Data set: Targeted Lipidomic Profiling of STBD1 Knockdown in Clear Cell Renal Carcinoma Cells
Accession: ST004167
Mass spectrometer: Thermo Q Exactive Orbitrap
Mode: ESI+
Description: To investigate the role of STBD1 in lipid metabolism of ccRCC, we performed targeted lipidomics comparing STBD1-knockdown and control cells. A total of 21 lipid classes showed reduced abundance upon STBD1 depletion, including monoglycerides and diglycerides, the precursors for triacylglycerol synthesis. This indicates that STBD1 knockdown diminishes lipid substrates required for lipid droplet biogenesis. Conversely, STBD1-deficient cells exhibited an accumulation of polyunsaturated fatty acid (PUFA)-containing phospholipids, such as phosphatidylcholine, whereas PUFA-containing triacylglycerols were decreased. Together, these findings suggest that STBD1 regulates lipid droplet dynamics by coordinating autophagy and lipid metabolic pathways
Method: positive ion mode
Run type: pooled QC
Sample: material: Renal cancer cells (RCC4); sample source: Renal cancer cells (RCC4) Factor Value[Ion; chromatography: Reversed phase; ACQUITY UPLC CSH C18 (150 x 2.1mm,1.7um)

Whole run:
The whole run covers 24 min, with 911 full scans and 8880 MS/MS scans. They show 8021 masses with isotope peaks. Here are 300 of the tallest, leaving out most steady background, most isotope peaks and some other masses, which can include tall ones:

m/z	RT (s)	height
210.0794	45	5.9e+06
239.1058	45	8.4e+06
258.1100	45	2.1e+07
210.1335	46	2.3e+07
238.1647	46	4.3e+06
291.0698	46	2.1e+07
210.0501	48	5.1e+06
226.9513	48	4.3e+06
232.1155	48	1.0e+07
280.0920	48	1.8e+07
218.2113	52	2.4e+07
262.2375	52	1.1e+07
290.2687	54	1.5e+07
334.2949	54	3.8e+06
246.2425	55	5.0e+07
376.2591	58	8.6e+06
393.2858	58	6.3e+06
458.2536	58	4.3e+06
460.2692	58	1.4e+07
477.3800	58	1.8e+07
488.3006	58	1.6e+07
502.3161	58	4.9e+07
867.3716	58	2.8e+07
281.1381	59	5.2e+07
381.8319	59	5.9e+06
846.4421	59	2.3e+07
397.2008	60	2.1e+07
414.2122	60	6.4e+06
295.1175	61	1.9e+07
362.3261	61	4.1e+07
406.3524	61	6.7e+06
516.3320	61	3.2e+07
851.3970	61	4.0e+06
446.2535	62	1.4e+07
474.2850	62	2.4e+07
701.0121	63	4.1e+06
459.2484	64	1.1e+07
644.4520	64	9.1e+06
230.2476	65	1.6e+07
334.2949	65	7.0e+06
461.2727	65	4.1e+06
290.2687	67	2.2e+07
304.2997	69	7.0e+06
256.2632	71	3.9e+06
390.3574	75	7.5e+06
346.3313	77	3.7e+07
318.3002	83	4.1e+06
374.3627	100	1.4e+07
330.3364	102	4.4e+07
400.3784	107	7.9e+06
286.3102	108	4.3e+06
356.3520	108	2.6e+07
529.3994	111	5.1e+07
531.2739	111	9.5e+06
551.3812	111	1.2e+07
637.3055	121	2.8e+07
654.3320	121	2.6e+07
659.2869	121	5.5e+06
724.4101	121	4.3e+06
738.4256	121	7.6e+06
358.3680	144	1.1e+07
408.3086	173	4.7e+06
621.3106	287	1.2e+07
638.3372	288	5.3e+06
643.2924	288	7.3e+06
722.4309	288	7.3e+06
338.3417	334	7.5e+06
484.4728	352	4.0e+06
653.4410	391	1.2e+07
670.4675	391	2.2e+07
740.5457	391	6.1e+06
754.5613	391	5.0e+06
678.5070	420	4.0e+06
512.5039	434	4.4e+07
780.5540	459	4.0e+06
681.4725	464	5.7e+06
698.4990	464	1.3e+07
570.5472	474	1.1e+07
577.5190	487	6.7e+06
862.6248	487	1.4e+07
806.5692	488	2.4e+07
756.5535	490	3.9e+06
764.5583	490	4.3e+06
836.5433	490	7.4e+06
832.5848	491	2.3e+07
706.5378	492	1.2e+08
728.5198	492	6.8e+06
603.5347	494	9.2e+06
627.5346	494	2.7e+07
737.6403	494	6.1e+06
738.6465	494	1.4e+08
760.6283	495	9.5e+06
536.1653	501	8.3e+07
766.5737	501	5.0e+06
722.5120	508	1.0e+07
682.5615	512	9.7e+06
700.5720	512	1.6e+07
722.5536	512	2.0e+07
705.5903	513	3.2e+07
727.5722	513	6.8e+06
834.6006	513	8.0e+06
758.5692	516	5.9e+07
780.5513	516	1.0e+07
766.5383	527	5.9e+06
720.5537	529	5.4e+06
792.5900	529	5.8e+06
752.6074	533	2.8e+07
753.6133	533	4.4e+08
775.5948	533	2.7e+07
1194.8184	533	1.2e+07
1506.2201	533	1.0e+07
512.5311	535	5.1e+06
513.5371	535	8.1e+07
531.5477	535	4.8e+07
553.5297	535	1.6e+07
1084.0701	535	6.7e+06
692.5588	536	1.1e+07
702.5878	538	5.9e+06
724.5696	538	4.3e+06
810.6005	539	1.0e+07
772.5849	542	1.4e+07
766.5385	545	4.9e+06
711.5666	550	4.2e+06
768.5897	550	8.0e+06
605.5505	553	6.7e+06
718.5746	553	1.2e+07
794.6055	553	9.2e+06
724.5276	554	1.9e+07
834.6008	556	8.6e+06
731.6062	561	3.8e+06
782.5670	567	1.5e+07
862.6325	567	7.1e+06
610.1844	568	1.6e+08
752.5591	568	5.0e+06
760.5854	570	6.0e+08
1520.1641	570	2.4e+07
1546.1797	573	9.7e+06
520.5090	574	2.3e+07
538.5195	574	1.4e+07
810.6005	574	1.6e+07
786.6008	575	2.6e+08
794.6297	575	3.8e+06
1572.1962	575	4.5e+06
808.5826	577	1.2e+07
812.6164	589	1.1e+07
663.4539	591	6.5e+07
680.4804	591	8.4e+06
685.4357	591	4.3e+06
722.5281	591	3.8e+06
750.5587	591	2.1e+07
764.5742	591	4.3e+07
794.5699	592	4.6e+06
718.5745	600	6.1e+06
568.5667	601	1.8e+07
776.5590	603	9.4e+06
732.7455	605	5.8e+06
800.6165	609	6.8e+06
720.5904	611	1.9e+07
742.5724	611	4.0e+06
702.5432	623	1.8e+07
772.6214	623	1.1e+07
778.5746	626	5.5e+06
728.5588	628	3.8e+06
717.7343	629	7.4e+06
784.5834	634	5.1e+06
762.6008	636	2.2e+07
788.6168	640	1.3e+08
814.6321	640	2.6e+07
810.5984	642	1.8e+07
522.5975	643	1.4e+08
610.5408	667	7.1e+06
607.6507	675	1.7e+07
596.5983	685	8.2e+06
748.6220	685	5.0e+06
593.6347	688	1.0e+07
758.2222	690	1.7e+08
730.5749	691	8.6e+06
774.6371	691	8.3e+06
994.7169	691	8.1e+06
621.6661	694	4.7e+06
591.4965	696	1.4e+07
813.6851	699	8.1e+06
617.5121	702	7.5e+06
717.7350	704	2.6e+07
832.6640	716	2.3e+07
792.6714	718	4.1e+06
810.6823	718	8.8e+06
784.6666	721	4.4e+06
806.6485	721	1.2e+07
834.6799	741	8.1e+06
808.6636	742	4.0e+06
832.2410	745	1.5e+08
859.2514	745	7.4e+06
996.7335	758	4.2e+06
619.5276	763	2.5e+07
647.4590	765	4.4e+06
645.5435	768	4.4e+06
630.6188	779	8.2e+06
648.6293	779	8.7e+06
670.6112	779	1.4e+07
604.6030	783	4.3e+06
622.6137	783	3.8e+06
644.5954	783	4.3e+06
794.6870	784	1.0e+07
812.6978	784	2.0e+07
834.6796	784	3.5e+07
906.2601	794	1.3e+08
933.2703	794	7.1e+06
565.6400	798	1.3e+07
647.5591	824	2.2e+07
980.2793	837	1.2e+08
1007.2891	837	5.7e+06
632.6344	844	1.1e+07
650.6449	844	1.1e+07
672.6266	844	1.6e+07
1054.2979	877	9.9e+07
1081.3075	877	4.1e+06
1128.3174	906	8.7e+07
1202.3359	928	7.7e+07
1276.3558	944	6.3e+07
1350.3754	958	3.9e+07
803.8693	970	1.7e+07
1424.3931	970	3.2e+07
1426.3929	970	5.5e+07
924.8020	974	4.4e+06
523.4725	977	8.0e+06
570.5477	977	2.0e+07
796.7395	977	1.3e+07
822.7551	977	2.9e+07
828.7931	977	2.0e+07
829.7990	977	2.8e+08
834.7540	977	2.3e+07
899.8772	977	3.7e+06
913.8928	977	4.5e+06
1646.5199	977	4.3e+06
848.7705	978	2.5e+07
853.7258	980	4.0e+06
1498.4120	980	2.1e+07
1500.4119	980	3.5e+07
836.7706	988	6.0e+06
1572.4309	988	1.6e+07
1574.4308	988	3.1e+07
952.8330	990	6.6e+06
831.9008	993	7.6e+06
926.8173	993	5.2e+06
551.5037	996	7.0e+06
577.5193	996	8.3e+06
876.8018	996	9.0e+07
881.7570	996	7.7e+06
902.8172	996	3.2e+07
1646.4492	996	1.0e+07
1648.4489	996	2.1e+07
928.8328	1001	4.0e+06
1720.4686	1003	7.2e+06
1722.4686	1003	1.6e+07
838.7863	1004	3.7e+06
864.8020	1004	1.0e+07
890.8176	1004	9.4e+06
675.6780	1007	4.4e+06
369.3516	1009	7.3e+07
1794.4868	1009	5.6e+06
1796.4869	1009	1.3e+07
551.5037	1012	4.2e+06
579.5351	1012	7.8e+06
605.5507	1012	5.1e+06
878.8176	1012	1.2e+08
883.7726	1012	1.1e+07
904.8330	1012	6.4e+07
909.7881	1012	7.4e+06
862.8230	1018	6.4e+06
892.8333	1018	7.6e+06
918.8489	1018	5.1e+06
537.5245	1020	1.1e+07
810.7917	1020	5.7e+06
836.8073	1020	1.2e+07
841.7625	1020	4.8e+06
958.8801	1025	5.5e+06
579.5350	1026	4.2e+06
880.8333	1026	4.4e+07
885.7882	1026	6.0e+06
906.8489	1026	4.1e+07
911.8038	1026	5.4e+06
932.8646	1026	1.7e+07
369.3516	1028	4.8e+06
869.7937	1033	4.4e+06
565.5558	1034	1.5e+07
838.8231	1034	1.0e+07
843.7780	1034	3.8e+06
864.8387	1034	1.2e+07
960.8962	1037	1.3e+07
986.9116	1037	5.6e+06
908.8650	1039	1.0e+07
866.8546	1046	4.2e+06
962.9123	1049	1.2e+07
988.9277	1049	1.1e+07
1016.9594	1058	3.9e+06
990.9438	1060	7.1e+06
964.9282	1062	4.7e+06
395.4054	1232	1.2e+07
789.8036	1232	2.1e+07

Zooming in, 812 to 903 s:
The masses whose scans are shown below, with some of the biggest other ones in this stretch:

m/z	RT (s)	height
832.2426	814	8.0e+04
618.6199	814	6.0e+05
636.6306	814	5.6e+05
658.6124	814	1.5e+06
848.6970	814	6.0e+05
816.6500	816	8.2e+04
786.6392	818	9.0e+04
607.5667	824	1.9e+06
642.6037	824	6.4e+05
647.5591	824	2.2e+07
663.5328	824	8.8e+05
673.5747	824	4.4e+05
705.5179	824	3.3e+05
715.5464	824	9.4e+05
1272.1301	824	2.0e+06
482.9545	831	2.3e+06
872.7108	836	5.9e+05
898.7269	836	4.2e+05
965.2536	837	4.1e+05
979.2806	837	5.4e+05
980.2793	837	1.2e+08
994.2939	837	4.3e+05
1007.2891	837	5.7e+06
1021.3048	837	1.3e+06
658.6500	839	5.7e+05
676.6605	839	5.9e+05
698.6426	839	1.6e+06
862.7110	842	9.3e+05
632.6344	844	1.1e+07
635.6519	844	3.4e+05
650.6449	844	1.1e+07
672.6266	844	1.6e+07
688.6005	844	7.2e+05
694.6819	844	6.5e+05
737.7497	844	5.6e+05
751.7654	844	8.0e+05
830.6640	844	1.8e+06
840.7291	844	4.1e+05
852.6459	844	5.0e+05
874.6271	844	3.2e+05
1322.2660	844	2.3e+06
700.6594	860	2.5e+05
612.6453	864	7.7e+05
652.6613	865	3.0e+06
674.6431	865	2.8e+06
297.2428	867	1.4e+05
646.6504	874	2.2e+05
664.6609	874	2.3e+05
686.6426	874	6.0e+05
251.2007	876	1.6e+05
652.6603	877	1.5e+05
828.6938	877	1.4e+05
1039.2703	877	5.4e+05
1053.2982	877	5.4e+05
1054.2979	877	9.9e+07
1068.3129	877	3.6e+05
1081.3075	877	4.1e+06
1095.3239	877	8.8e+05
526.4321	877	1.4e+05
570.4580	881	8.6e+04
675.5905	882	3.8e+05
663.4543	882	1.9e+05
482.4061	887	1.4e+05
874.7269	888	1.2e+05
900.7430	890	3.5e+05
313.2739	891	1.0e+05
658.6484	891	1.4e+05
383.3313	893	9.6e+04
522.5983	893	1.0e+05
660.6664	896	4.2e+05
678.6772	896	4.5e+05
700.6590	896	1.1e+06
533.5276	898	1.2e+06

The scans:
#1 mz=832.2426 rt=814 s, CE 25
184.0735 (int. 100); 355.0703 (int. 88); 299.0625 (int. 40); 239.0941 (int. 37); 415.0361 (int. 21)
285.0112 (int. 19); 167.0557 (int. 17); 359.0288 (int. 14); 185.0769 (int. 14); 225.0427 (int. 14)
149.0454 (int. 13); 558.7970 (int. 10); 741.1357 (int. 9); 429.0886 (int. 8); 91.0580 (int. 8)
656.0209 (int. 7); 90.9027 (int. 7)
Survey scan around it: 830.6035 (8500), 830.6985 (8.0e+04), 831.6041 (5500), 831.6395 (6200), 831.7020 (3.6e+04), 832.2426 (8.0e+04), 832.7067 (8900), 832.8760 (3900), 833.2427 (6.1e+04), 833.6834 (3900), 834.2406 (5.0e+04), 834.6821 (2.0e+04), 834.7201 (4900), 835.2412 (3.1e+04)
Likely siloxane background ion.

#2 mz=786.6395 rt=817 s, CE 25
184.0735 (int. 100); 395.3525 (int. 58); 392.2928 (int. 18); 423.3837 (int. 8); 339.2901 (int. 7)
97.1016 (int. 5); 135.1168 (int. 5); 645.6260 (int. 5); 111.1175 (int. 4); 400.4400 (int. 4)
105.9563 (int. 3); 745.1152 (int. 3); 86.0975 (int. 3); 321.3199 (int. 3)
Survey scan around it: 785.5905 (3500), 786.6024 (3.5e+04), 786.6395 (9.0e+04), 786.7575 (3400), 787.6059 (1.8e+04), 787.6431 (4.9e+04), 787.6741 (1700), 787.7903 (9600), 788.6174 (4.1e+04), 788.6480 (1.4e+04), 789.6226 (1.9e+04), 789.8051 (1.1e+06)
Composition C45H89NO7P+; not identified further. Likely class: Glycerophospholipids.
Annotated peaks:
97.1016 C7H13+
135.1168 C10H15+
184.0735 C5H15NO4P+
339.2901 C21H39O3+
392.2928 C24H40O4+•

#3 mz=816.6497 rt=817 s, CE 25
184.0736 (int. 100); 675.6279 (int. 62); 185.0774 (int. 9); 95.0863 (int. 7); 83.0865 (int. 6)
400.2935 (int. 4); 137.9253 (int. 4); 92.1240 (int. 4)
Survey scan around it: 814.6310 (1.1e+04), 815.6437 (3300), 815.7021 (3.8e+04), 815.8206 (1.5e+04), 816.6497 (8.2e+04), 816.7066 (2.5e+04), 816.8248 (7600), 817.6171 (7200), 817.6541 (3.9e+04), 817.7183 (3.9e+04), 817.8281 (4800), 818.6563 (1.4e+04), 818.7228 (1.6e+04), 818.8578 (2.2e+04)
Precursor ion composition C46H91NO8P+; no structure assigned.
Annotated peaks:
83.0865 C6H11+
95.0863 C7H11+
184.0736 C5H15NO4P+

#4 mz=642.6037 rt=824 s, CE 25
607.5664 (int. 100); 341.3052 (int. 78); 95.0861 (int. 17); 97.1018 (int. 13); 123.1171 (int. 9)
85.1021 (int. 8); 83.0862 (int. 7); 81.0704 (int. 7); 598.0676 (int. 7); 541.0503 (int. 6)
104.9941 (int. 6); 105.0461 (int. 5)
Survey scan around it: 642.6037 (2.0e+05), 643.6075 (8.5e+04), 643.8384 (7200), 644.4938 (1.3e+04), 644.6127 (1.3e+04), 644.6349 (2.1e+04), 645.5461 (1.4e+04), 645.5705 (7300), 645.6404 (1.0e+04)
The fragments point to diacylglycerol: DG 18:0_18:0, C39H76O5, [M+NH4]+.
Annotated peaks:
81.0704 C6H9+
83.0862 C6H11+
85.1021 C6H13+
95.0861 C7H11+
97.1018 C7H13+
123.1171 C9H15+

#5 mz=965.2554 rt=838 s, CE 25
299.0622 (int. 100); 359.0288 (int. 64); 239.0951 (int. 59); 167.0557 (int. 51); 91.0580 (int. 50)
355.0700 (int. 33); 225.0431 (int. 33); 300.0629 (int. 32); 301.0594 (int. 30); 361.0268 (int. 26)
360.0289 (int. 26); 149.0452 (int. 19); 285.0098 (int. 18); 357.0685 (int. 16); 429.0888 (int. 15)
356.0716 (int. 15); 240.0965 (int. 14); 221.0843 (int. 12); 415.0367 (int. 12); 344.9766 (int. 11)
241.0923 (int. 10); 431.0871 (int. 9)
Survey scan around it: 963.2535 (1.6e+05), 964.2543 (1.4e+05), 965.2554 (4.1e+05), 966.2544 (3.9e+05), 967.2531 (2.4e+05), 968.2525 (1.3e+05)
Likely siloxane background ion.

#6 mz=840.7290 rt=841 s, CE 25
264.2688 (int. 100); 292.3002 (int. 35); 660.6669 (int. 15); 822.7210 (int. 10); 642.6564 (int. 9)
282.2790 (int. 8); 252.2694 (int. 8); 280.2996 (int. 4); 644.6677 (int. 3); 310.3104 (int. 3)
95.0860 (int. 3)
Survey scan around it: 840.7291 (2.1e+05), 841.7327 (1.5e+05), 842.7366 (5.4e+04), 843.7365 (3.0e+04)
hexosylceramide; HexCer 44:1;O2; C50H97NO8; [M+H]+. Sum composition; the individual chains are not resolved.
Annotated peaks:
252.2694 C17H34N+
642.6564 C44H84NO+
660.6669 C44H86NO2+
822.7210 C50H96NO7+ (H2O lost)

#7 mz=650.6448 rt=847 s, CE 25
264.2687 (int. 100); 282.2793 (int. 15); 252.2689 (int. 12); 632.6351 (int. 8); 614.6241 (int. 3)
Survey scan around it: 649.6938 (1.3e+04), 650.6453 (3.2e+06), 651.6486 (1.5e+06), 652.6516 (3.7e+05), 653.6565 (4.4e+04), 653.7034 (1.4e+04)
Level 3: Cer 18:1;O2/24:0 | C42H83NO3 | [M+H]+.
Annotated peaks:
252.2689 C17H34N+
632.6351 C42H82NO2+ (H2O lost)

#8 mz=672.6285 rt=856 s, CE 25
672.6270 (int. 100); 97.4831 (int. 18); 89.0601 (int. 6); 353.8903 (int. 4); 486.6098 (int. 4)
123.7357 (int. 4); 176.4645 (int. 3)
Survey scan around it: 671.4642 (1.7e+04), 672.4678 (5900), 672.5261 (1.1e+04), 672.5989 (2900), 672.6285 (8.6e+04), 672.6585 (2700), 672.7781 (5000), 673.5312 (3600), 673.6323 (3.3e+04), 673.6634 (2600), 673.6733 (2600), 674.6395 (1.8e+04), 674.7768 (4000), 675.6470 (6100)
Elutes with scan 7, and together they fit one molecule, C42H83NO3, as [M+H]+ there and [M+Na]+ here. So this ion is probably C42H83NNaO3+.

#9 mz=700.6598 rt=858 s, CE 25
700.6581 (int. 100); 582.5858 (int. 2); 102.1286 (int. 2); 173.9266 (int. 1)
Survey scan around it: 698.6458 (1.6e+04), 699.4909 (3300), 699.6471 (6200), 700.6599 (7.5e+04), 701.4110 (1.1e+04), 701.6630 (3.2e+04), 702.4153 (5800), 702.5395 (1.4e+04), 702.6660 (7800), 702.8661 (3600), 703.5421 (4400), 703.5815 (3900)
[M+Na]+ of Cer 44:1;O2, C44H87NO3. Another ion of the same compound would help confirm this.
Annotated peaks:
102.1286 C6H16N+
582.5858 C37H76NO3+
700.6581 C44H87NNaO3+ precursor

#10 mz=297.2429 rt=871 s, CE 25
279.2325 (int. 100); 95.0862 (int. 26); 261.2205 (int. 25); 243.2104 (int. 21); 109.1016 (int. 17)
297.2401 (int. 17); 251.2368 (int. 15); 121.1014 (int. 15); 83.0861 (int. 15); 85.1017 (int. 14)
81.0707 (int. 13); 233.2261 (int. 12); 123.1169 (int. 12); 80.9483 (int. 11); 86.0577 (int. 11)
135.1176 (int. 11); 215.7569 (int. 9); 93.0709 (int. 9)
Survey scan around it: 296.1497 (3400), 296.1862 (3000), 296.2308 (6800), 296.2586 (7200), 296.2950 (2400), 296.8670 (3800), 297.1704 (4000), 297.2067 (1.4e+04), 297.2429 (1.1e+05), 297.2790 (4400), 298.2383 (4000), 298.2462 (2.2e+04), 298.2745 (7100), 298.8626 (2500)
Composition C18H33O3+; not identified further.
Annotated peaks:
81.0707 C6H9+
83.0861 C6H11+
85.1017 C6H13+
93.0709 C7H9+
95.0862 C7H11+
109.1016 C8H13+
121.1014 C9H13+
123.1169 C9H15+
135.1176 C10H15+
279.2325 C18H31O2+ (H2O lost)

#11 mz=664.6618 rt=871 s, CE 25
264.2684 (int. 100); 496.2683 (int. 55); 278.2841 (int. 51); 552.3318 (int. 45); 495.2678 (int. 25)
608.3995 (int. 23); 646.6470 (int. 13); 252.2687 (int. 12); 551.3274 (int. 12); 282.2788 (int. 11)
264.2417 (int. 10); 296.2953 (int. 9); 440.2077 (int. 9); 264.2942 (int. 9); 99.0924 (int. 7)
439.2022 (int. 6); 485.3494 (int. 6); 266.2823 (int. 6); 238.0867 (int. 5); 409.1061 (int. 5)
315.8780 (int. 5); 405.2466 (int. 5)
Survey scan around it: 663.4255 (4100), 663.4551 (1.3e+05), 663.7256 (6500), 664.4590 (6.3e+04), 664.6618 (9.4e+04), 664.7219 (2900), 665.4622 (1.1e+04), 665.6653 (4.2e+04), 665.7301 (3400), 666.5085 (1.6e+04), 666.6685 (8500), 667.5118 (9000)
Cer 43:1;O2, C43H85NO3, [M+H]+; ceramide by its class-specific fragments.
Annotated peaks:
296.2953 C19H38NO+

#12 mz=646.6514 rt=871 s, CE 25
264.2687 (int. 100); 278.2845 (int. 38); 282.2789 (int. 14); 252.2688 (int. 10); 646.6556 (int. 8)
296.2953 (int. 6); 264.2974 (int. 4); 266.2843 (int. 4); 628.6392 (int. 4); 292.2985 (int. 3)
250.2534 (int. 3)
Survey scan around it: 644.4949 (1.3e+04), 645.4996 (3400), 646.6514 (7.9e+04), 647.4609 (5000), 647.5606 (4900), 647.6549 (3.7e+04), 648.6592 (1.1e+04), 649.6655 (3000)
Comes out with scan 11, and the two masses fit one molecule, C43H85NO3, as [M+H]+ there and [M+H-H2O]+ here. Lipid: Cer 43:1;O2 (C43H85NO3, [M+H-H2O]+).
Annotated peaks:
252.2688 C17H34N+
296.2953 C19H38NO+
646.6556 C43H84NO2+ precursor

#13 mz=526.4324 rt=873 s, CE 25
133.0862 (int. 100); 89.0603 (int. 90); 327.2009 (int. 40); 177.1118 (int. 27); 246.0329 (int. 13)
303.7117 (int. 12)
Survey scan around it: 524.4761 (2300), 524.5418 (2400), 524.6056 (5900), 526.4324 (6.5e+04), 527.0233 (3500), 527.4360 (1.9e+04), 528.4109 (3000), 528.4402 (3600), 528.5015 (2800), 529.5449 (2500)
C27H60NO8+; most likely C27H56O8 as [M+NH4]+. No structure assigned. Likely class: Organooxygen compounds.
Ranked candidates for C27H56O8 [M+NH4]+:
CCCCCCCCCCCCCOCCOCCOCCOCCOCCOCCOCCO 0.19
CCCCCCCCCCCC(C)OCCOCCOCCOCCOCCOCCOCCO (in silico) 0.10
something else 0.71

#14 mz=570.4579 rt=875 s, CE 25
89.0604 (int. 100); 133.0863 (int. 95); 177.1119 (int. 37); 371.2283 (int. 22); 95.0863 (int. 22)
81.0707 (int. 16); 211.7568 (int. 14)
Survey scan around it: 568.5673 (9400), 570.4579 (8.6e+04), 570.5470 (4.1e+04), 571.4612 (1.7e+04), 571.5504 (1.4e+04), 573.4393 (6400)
C29H64NO9+; most likely C29H60O9 as [M+NH4]+. No structure assigned.
Ranked candidates for C29H60O9 [M+NH4]+:
CCCCCCCCCCCC(C)OCCOCCOCCOCCOCCOCCOCCOCCO 0.26
CCCCCCCCCCCCCOCCOCCOCCOCCOCCOCCOCCOCCO 0.14
CCCCCCCCCCC(CC)OCCOCCOCCOCCOCCOCCOCCOCCO (in silico) 0.04
CCCCCCC(CCCCCC)OCCOCCOCCOCCOCCOCCOCCOCCO (in silico) 0.03
something else 0.53
Annotated peaks:
81.0707 C6H9+
89.0604 C4H9O2+
95.0863 C7H11+
133.0863 C6H13O3+
371.2283 C16H35O9+

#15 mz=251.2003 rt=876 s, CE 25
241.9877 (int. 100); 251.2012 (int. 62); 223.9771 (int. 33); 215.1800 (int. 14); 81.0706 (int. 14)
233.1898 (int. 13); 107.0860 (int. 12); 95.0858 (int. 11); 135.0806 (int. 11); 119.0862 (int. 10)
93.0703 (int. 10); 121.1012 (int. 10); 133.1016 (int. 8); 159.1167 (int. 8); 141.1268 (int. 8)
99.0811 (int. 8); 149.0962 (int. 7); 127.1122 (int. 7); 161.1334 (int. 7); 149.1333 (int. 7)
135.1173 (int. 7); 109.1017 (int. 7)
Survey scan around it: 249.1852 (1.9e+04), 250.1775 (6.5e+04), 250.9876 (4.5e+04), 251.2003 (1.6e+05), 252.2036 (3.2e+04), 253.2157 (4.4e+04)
Composition C16H27O2+; not identified further.

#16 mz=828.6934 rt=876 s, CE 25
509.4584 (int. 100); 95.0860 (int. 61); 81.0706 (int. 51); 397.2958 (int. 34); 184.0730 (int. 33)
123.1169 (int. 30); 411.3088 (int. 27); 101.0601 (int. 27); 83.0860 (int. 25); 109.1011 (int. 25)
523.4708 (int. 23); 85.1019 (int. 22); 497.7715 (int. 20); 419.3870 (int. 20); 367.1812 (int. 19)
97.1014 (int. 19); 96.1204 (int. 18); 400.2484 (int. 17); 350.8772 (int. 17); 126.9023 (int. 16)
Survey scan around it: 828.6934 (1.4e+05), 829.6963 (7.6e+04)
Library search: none. No formula scored well. Low-mass fragments fit 123.1169 C9H15+, 101.0601 C5H9O2+, 97.1014 C7H13+, 95.0860 C7H11+, 85.1019 C6H13+, 83.0860 C6H11+, 81.0706 C6H9+.

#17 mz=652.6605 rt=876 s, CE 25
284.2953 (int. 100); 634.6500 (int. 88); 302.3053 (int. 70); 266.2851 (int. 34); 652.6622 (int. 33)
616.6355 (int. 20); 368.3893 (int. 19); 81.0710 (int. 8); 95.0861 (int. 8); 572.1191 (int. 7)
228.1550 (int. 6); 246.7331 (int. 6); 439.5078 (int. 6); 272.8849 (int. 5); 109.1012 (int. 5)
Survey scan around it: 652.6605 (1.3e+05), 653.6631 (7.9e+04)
Cer 42:0;O2, C42H85NO3, [M+H]+ (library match). Sum composition; the individual chains are not resolved. Class: ceramide.
Annotated peaks:
95.0861 C7H11+
109.1012 C8H13+
266.2851 C18H36N+
284.2953 C18H38NO+
368.3893 C24H50NO+
652.6622 C42H86NO3+ precursor

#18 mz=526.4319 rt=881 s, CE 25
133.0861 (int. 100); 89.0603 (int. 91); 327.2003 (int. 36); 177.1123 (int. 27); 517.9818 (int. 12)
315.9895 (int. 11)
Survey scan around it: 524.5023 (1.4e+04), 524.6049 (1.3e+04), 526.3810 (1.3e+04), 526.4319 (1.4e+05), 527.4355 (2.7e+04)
C27H60NO8+; most likely C27H56O8 as [M+NH4]+. No structure assigned. Likely class: Organooxygen compounds.
Ranked candidates for C27H56O8 [M+NH4]+:
CCCCCCCCCCCCCOCCOCCOCCOCCOCCOCCOCCO 0.19
CCCCCCCCCCCC(C)OCCOCCOCCOCCOCCOCCOCCO (in silico) 0.10
something else 0.71

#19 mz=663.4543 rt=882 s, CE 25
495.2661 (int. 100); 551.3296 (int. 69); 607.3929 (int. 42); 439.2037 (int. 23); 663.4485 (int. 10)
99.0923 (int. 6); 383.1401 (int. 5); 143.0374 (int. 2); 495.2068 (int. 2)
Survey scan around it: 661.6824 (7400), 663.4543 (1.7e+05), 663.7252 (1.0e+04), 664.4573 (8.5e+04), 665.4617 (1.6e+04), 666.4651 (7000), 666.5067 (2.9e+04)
[M+H]+, C42H63O4P, CC(C)(C)c1cc(C(C)(C)C)ccc1OP(=O)(Oc1ccc(C(C)(C)C)cc1C(C)(C)C)Oc1ccc(C(C)(C)C)cc1C(C)(C)C, Tris(2,4-di-tert-butylphenyl)phosphate [level 2].
Annotated peaks:
551.3296 C34H48O4P+
607.3929 C38H56O4P+ (C4H8 lost)

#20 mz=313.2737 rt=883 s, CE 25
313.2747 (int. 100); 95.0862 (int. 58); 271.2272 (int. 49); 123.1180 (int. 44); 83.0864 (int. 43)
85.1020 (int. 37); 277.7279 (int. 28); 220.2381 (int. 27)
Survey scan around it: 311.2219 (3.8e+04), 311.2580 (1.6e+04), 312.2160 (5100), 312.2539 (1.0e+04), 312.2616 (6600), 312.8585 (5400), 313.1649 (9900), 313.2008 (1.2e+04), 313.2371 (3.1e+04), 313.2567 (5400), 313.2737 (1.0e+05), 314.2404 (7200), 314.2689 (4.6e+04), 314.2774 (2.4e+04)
Composition C19H37O3+; not identified further.
Annotated peaks:
83.0864 C6H11+
85.1020 C6H13+
95.0862 C7H11+
123.1180 C9H15+
271.2272 C16H31O3+ (C3H6 lost)
313.2747 C19H37O3+ precursor

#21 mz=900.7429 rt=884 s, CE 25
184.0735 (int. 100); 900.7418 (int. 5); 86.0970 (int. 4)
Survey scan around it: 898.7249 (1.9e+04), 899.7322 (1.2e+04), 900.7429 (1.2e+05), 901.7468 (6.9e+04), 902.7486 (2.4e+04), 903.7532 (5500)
C52H103NO8P+; most likely C52H102NO8P as [M+H]+. No structure assigned. Likely class: Glycerophospholipids.
Annotated peaks:
184.0735 C5H15NO4P+
900.7418 C52H103NO8P+ precursor

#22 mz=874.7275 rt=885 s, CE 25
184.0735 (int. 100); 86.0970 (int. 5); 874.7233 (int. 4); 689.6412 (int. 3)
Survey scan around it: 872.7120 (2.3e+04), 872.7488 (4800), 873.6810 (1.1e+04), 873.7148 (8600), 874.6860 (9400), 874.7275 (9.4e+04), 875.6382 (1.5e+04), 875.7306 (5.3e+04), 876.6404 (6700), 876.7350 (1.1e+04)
[M+H]+ of PC 42:0, C50H100NO8P.
Annotated peaks:
86.0970 C5H12N+
184.0735 C5H15NO4P+
874.7233 C50H101NO8P+ precursor

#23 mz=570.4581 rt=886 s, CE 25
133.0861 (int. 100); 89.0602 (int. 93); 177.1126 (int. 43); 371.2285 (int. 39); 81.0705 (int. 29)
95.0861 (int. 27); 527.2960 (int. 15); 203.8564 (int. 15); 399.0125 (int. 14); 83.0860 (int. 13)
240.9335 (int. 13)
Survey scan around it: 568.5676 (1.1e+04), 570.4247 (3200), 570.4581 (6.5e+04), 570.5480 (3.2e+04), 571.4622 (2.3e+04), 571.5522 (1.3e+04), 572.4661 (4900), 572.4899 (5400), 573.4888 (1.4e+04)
C29H64NO9+; most likely C29H60O9 as [M+NH4]+. No structure assigned. Likely class: Organooxygen compounds.
Ranked candidates for C29H60O9 [M+NH4]+:
CCCCCCCCCCCC(C)OCCOCCOCCOCCOCCOCCOCCOCCO 0.26
CCCCCCCCCCCCCOCCOCCOCCOCCOCCOCCOCCOCCO 0.14
CCCCCCCCCCC(CC)OCCOCCOCCOCCOCCOCCOCCOCCO (in silico) 0.04
CCCCCCC(CCCCCC)OCCOCCOCCOCCOCCOCCOCCOCCO (in silico) 0.03
something else 0.53
Annotated peaks:
81.0705 C6H9+
83.0860 C6H11+
89.0602 C4H9O2+
95.0861 C7H11+
133.0861 C6H13O3+
177.1126 C8H17O4+
371.2285 C16H35O9+

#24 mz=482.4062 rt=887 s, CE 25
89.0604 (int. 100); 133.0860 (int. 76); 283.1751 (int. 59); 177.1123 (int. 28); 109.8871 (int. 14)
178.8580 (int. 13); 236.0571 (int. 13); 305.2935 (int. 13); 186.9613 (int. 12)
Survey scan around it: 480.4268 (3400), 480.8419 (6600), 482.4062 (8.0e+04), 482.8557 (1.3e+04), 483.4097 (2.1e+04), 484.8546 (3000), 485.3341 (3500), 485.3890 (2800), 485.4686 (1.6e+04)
C25H56NO7+; most likely C25H52O7 as [M+NH4]+. No structure assigned. Likely class: Organooxygen compounds.
Ranked candidates for C25H52O7 [M+NH4]+:
CCCCCCCCCCCCCOCCOCCOCCOCCOCCOCCO 0.28
CCCCCCCCCCCC(C)OCCOCCOCCOCCOCCOCCO (in silico) 0.06
something else 0.66

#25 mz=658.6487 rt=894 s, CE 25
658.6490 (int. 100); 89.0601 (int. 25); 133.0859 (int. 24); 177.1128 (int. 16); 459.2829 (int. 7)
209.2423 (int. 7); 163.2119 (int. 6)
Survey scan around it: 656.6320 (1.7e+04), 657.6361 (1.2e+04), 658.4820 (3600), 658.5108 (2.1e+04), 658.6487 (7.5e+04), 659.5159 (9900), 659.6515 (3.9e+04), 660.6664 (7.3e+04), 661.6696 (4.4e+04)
C42H85NNaO2+; most likely C42H85NO2 as [M+Na]+. No structure assigned. Another ion of the same compound would help confirm this.

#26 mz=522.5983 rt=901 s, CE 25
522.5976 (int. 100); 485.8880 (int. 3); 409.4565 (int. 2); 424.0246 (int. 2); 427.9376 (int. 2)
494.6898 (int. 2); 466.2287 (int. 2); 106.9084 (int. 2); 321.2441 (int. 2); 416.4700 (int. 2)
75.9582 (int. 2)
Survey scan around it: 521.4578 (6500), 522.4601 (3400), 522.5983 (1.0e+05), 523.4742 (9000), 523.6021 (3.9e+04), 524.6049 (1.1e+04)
Ion formula probably C36H76N+. This scan alone may not settle the call.

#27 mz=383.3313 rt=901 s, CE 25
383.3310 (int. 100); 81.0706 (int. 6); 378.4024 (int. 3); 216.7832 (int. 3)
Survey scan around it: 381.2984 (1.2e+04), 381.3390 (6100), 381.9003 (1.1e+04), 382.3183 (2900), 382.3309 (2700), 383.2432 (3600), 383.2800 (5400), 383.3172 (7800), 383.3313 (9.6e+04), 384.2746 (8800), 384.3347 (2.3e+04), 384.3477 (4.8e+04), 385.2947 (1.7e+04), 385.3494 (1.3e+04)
Ion formula probably C27H43O+.
Annotated peaks:
81.0706 C6H9+
383.3310 C27H43O+ precursor

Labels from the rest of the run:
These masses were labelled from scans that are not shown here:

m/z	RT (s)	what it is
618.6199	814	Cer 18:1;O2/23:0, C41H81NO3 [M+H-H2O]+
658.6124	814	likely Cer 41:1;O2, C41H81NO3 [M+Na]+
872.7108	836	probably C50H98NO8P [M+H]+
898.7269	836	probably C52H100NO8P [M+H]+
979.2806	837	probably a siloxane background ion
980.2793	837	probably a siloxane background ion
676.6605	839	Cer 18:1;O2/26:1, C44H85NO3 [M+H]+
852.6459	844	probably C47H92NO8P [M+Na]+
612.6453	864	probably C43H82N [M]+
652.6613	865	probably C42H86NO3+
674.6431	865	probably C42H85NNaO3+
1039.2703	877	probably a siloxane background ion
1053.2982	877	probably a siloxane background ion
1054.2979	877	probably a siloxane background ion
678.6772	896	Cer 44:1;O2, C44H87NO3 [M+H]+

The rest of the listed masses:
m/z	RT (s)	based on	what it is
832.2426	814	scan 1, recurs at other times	probably a siloxane background ion (perhaps background, or a peak's tail)
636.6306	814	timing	probably [M+H]+ of the molecule that gives 658.6124 (likely Cer 41:1;O2)
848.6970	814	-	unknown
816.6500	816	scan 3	C46H91NO8P+
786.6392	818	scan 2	C45H89NO7P+
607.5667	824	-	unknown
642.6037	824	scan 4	DG 18:0_18:0, C39H76O5 [M+NH4]+
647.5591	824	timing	probably [M+Na]+ of the molecule that gives 642.6037 (DG 18:0_18:0)
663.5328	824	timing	probably [M+K]+ of the molecule that gives 642.6037 (DG 18:0_18:0)
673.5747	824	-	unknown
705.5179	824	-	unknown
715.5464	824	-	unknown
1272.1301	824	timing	probably [2M+Na]+ of the molecule that gives 642.6037 (DG 18:0_18:0)
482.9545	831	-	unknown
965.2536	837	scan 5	probably a siloxane background ion
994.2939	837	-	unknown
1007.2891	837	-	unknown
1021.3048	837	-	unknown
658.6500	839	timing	probably [M+H-H2O]+ of the molecule that gives 676.6605 (Cer 18:1;O2/26:1)
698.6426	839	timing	probably [M+Na]+ of the molecule that gives 676.6605 (Cer 18:1;O2/26:1)
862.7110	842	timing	probably [M+Na]+ of the molecule that gives 840.7291 (HexCer 44:1;O2)
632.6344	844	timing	probably [M+H-H2O]+ of the molecule that gives 650.6449 (Cer 18:1;O2/24:0)
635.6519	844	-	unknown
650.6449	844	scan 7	Cer 18:1;O2/24:0, C42H83NO3 [M+H]+
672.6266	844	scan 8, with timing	probably [M+Na]+ of the molecule that gives 650.6449 (Cer 18:1;O2/24:0)
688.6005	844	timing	probably [M+K]+ of the molecule that gives 650.6449 (Cer 18:1;O2/24:0)
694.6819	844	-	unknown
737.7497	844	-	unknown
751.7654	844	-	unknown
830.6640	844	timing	probably [M+H]+ of the molecule that gives 852.6459 (C47H92NO8P)
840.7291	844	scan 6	HexCer 44:1;O2, C50H97NO8 [M+H]+
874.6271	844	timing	probably [M+2Na-H]+ of the molecule that gives 852.6459 (C47H92NO8P)
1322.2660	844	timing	probably [2M+Na]+ of the molecule that gives 650.6449 (Cer 18:1;O2/24:0)
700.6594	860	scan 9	likely Cer 44:1;O2, C44H87NO3 [M+Na]+
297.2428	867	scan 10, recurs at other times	C18H33O3+ (perhaps background, or a peak's tail)
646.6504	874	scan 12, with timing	probably [M+H-H2O]+ of the molecule that gives 664.6609 (Cer 43:1;O2)
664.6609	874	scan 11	Cer 43:1;O2, C43H85NO3 [M+H]+
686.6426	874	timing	probably [M+Na]+ of the molecule that gives 664.6609 (Cer 43:1;O2)
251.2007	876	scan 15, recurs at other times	probably C16H27O2+ (perhaps background, or a peak's tail)
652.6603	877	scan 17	putatively Cer 42:0;O2, C42H85NO3 [M+H]+
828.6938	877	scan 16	unknown
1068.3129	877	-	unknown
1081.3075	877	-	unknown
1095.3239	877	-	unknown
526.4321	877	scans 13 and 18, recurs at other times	probably C27H56O8 [M+NH4]+ (perhaps background, or a peak's tail)
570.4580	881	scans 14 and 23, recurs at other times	probably C29H60O9 [M+NH4]+ (perhaps background, or a peak's tail)
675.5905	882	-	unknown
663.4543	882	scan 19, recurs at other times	putatively Tris(2,4-di-tert-butylphenyl)phosphate, C42H63O4P [M+H]+, usually a lab contaminant (perhaps background, or a peak's tail)
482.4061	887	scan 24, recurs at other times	probably C25H52O7 [M+NH4]+ (perhaps background, or a peak's tail)
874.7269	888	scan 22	PC 42:0, C50H100NO8P [M+H]+
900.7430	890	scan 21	probably C52H102NO8P [M+H]+
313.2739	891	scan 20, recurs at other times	C19H37O3+ (perhaps background, or a peak's tail)
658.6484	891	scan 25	probably C42H85NO2 [M+Na]+
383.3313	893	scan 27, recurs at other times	tentatively C27H43O+ (perhaps background, or a peak's tail)
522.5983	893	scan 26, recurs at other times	tentatively C36H76N+ (perhaps background, or a peak's tail)
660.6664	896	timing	probably [M+H-H2O]+ of the molecule that gives 678.6772 (Cer 44:1;O2)
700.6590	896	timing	probably [M+Na]+ of the molecule that gives 678.6772 (Cer 44:1;O2)
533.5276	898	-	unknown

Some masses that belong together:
- At 814 s, 2 masses probably come from one molecule, likely Cer 41:1;O2 (C41H81NO3): 658.6124 [M+Na]+ and 636.6306 [M+H]+.
- At 824 s, 4 masses probably come from one molecule, DG 18:0_18:0 (C39H76O5): 642.6037 [M+NH4]+, 647.5591 [M+Na]+, 663.5328 [M+K]+ and 1272.1301 [2M+Na]+.
- At 839 s, 3 masses probably come from one molecule, Cer 18:1;O2/26:1 (C44H85NO3): 676.6605 [M+H]+, 698.6426 [M+Na]+ and 658.6500 [M+H-H2O]+.
- At 844 s, 5 masses probably come from one molecule, Cer 18:1;O2/24:0 (C42H83NO3): 650.6449 [M+H]+, 672.6266 [M+Na]+, 688.6005 [M+K]+, 632.6344 [M+H-H2O]+ and 1322.2660 [2M+Na]+.
- At 844 s, 2 masses probably come from one molecule, HexCer 44:1;O2 (C50H97NO8): 840.7291 [M+H]+ and 862.7110 [M+Na]+.
- At 844 s, 3 masses probably come from one molecule, C47H92NO8P: 852.6459 [M+Na]+, 830.6640 [M+H]+ and 874.6271 [M+2Na-H]+.
- At 874 s, 3 masses probably come from one molecule, Cer 43:1;O2 (C43H85NO3): 664.6609 [M+H]+, 686.6426 [M+Na]+ and 646.6504 [M+H-H2O]+.
- At 896 s, 3 masses probably come from one molecule, Cer 44:1;O2 (C44H87NO3): 678.6772 [M+H]+, 700.6590 [M+Na]+ and 660.6664 [M+H-H2O]+.